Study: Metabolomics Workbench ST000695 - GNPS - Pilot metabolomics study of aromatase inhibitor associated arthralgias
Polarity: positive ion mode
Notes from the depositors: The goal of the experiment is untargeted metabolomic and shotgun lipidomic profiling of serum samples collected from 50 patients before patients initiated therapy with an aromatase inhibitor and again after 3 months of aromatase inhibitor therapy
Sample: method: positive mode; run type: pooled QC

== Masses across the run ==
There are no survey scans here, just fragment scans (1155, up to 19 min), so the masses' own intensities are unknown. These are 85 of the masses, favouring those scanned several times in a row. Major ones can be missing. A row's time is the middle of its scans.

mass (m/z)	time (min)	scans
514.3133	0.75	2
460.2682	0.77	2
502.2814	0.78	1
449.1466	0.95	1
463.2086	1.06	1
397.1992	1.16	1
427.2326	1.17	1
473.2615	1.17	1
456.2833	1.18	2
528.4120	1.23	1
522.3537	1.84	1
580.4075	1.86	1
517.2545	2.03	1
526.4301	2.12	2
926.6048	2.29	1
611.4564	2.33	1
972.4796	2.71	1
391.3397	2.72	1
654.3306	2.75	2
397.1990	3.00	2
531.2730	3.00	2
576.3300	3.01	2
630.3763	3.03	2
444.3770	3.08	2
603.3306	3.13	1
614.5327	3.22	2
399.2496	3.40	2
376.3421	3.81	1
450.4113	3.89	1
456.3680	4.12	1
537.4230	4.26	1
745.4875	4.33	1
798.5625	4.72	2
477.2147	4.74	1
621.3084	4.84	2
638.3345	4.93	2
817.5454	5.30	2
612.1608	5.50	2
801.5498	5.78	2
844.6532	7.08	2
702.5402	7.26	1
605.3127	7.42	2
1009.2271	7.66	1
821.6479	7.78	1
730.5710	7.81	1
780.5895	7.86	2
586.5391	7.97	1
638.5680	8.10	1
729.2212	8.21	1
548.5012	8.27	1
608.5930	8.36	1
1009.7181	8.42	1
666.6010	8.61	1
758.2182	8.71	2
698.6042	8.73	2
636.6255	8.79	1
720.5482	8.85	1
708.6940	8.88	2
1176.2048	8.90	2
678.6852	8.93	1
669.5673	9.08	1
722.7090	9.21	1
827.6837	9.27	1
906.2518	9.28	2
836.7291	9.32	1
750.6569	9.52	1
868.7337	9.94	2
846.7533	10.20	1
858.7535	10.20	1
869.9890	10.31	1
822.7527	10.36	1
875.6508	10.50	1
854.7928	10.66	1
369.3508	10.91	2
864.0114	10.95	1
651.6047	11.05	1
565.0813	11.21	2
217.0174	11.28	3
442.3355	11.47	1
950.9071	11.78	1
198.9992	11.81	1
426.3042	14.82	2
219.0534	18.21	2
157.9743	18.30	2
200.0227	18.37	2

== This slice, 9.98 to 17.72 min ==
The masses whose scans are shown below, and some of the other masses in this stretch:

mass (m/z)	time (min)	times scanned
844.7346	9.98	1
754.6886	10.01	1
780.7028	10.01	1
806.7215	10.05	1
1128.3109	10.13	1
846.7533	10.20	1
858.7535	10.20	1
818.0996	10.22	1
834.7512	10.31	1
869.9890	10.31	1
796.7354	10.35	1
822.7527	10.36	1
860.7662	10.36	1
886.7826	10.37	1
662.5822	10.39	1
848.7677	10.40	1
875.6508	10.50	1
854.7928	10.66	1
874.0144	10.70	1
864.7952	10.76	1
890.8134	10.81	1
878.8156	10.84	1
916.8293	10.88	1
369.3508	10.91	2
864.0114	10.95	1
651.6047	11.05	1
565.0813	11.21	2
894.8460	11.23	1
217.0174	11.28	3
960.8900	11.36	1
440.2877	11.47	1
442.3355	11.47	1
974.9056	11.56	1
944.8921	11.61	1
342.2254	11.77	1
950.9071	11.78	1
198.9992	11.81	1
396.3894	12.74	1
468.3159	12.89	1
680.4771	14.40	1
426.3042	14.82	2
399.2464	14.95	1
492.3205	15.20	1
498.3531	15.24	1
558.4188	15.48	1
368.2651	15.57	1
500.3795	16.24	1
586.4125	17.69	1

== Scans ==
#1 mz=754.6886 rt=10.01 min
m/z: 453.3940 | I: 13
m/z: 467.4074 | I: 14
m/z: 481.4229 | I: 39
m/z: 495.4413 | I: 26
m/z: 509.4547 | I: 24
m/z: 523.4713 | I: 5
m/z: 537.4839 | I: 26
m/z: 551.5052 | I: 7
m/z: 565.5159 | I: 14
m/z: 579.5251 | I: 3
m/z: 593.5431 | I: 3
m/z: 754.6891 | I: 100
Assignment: Level 3: TG 43:0 | C46H88O6 | [M+NH4]+.
Annotated peaks: m/z 453.3940 C28H53O4+; m/z 495.4413 C31H59O4+; m/z 523.4713 C33H63O4+; m/z 551.5052 C35H67O4+; m/z 754.6891 C46H92NO6+ (precursor)

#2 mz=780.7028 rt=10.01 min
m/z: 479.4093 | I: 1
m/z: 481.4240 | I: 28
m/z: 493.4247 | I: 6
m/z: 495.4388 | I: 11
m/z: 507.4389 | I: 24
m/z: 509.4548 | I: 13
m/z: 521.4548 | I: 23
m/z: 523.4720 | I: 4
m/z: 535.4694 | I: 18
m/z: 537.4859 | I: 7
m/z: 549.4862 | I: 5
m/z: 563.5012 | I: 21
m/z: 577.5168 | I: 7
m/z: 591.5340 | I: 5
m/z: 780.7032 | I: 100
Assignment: triacylglycerol; TG 45:1; C48H90O6; [M+NH4]+.
Annotated peaks: m/z 479.4093 C30H55O4+; m/z 481.4240 C30H57O4+; m/z 493.4247 C31H57O4+; m/z 509.4548 C32H61O4+; m/z 521.4548 C33H61O4+; m/z 523.4720 C33H63O4+; m/z 549.4862 C35H65O4+; m/z 591.5340 C38H71O4+ loss of C10H23NO2; m/z 780.7032 C48H94NO6+ (precursor)

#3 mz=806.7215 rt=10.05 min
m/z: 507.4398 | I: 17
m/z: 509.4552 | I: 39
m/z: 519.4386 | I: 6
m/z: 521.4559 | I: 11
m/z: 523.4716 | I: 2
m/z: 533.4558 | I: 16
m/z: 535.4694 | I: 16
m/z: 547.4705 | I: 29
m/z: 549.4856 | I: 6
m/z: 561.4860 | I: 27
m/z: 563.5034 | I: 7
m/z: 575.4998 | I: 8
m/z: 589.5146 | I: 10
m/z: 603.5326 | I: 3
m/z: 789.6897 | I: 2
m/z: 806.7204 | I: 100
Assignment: triacylglycerol; TG 47:2; C50H92O6; [M+NH4]+.
Annotated peaks: m/z 507.4398 C32H59O4+; m/z 509.4552 C32H61O4+; m/z 521.4559 C33H61O4+; m/z 523.4716 C33H63O4+; m/z 533.4558 C34H61O4+; m/z 547.4705 C35H63O4+; m/z 561.4860 C36H65O4+; m/z 563.5034 C36H67O4+; m/z 806.7204 C50H96NO6+ (precursor)

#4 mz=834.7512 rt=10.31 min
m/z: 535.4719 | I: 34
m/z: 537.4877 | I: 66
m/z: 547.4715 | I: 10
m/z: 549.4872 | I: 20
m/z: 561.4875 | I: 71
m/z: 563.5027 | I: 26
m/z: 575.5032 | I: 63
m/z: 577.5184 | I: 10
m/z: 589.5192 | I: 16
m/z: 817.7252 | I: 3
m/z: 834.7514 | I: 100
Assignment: Lipid: TG 49:2 (C52H96O6, [M+NH4]+).
Annotated peaks: m/z 535.4719 C34H63O4+; m/z 537.4877 C34H65O4+; m/z 547.4715 C35H63O4+; m/z 549.4872 C35H65O4+; m/z 561.4875 C36H65O4+; m/z 563.5027 C36H67O4+; m/z 575.5032 C37H67O4+; m/z 577.5184 C37H69O4+; m/z 589.5192 C38H69O4+; m/z 834.7514 C52H100NO6+ (precursor)

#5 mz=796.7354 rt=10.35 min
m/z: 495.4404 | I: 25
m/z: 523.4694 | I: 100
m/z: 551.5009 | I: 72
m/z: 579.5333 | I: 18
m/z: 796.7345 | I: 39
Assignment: Level 3: TG 46:0 | C49H94O6 | [M+NH4]+.
Annotated peaks: m/z 495.4404 C31H59O4+; m/z 579.5333 C37H71O4+; m/z 796.7345 C49H98NO6+ (precursor)

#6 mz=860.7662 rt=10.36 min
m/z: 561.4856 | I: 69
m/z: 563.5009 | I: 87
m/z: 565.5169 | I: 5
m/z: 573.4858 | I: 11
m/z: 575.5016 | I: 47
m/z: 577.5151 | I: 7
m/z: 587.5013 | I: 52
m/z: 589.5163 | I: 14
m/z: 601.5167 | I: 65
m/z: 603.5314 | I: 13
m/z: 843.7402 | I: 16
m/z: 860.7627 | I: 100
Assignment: Lipid: TG 51:3 (C54H98O6, [M+NH4]+).
Annotated peaks: m/z 575.5016 C37H67O4+

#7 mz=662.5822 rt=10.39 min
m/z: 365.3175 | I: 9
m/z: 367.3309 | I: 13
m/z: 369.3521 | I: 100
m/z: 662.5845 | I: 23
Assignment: cholesteryl ester; CE 18:4; C45H72O2; [M+NH4]+.
Annotated peaks: m/z 369.3521 C27H45+; m/z 662.5845 C45H76NO2+ (precursor)

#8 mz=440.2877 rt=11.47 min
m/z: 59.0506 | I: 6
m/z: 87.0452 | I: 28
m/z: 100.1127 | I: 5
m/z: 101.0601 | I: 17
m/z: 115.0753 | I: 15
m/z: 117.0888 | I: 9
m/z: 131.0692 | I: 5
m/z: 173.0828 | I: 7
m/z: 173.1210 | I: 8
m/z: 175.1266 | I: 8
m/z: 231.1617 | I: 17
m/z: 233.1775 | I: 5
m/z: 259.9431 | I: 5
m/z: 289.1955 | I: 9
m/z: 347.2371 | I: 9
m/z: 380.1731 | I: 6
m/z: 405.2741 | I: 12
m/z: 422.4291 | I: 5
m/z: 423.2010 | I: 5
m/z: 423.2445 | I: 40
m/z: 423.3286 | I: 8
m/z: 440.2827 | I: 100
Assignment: Low-mass fragments fit 100.1127 C6H14N+, 87.0452 C4H7O2+. Formula: undetermined. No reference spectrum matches.

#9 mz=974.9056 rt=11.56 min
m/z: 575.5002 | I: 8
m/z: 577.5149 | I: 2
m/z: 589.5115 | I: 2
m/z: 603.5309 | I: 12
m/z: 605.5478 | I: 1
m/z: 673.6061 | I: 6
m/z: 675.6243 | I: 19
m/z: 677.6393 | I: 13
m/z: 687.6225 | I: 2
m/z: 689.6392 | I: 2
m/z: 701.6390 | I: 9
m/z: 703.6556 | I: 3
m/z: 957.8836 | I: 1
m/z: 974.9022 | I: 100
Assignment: Formula: undetermined. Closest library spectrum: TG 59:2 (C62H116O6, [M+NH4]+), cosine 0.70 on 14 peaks; too weak to name it.

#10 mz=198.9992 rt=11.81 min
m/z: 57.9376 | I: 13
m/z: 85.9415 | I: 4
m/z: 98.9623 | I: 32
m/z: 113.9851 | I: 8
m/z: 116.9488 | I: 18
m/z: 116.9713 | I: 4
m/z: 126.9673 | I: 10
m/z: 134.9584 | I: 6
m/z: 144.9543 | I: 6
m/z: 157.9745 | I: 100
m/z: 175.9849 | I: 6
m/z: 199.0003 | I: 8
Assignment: Reads as inorganic or metal-containing ion. (p = 0.80)

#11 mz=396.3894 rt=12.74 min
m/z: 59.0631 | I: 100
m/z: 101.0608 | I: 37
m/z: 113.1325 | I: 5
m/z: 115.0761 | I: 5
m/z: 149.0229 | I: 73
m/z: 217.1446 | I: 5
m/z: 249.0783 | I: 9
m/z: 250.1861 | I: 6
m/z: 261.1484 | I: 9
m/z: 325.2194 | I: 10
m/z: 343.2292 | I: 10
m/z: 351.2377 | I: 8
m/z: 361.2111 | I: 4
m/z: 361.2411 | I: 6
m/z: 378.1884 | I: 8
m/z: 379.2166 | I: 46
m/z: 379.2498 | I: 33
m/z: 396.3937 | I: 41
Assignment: Low-mass fragments fit 113.1325 C8H17+, 101.0608 C5H9O2+. Formula: undetermined. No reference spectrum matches.

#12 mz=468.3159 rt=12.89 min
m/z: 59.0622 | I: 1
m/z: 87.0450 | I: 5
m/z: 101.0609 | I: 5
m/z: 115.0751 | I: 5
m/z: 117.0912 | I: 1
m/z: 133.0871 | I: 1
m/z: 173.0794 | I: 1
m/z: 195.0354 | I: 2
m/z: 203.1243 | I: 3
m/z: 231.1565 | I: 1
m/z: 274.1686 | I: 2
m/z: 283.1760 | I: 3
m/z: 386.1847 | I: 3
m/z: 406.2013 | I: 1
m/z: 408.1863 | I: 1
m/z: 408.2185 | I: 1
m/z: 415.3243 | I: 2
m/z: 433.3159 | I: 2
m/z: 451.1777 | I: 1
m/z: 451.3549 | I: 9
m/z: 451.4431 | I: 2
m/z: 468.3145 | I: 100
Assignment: Low-mass fragments fit 133.0871 C6H13O3+, 101.0609 C5H9O2+, 87.0450 C4H7O2+. Formula: undetermined. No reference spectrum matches.

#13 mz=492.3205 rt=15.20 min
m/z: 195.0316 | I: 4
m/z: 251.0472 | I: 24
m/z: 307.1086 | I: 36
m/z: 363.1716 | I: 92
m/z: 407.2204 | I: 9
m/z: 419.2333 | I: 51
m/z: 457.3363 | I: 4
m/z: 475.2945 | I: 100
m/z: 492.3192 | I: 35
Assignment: C28H47NO4P+; most likely C28H43O4P as [M+NH4]+. No structure assigned. (p = 0.94). Class: Organic phosphoric acids and derivatives.
Annotated peaks: m/z 251.0472 C12H12O4P+; m/z 307.1086 C16H20O4P+ loss of C12H27N; m/z 363.1716 C20H28O4P+ loss of C8H19N; m/z 419.2333 C24H36O4P+ loss of C4H11N
Structure candidates for C28H43O4P [M+NH4]+, most likely first: 0.43 bis(2,4-ditert-butylphenyl) hydrogen phosphate, CC(C)(C)c1ccc(OP(=O)(O)Oc2ccc(C(C)(C)C)cc2C(C)(C)C)c(C(C)(C)C)c1; 0.57 something else

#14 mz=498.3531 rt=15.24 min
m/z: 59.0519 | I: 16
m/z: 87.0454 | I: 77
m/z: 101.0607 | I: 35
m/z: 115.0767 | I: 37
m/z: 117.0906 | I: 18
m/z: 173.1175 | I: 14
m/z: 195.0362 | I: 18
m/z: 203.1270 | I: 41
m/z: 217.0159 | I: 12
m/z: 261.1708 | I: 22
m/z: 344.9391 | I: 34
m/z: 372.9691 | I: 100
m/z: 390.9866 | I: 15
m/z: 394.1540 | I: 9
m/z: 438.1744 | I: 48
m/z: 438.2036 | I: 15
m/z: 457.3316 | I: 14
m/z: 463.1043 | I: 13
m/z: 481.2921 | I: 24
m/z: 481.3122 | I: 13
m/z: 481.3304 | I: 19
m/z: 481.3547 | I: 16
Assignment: Precursor loses NH3 to 481.3304. Low-mass fragments fit 115.0767 C6H11O2+, 101.0607 C5H9O2+, 87.0454 C4H7O2+. Formula: undetermined. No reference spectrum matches.

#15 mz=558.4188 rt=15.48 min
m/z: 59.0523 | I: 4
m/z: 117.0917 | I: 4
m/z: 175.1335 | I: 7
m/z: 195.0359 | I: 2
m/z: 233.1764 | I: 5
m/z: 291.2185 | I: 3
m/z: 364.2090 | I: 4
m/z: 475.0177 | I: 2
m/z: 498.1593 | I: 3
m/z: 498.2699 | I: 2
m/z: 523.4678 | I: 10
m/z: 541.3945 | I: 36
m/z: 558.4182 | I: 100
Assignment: Precursor loses NH3 to 541.3945. Formula: undetermined. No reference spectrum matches.

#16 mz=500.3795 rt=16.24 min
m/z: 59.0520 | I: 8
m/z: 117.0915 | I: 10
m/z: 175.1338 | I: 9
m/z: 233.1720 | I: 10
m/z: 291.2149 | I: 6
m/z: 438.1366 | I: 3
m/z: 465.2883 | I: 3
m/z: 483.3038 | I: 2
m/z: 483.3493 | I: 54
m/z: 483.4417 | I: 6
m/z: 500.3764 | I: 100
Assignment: Formula candidates: C30H50N3O3+, score 0.42. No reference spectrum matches.

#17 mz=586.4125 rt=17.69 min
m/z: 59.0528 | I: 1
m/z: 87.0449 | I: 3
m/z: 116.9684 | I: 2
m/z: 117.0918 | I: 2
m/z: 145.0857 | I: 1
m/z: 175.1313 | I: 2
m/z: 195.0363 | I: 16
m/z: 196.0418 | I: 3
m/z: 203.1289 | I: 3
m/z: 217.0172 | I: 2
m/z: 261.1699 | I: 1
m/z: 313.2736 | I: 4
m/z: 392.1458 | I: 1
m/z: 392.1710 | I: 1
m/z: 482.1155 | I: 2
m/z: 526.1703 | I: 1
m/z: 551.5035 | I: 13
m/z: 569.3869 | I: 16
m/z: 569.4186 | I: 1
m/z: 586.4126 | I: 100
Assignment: Low-mass fragments fit 117.0918 C6H13O2+, 87.0449 C4H7O2+. Formula: undetermined. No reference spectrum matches.

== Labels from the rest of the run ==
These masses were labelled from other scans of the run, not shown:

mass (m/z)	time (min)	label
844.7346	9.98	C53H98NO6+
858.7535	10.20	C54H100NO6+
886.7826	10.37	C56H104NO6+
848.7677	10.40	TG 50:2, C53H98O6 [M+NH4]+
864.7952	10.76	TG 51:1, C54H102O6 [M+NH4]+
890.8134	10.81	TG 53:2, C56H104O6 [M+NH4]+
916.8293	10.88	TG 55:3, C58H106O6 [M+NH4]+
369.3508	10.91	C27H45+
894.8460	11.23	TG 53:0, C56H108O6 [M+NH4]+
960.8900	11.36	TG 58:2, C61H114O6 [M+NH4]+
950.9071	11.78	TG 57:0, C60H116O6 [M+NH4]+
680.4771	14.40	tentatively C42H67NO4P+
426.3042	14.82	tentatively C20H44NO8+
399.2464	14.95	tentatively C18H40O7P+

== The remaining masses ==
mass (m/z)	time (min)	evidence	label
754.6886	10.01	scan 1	TG 43:0, C46H88O6 [M+NH4]+
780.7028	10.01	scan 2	TG 45:1, C48H90O6 [M+NH4]+
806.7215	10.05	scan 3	TG 47:2, C50H92O6 [M+NH4]+
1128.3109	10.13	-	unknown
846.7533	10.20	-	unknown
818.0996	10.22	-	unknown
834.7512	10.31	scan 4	TG 49:2, C52H96O6 [M+NH4]+
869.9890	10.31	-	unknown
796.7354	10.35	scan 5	TG 46:0, C49H94O6 [M+NH4]+
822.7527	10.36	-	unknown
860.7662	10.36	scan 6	TG 51:3, C54H98O6 [M+NH4]+
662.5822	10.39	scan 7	CE 18:4, C45H72O2 [M+NH4]+
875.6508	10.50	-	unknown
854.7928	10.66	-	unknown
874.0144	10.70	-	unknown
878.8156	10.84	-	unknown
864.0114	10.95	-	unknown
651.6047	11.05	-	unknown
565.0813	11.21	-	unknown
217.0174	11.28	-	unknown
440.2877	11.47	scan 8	unknown
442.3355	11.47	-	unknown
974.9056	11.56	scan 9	unknown
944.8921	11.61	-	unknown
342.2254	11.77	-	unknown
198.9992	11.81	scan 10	probably an inorganic or metal-containing ion
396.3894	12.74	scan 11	unknown
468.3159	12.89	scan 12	unknown
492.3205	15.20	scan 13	probably C28H43O4P [M+NH4]+
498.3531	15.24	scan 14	unknown
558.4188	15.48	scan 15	unknown
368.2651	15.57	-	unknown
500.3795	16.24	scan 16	unknown
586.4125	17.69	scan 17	unknown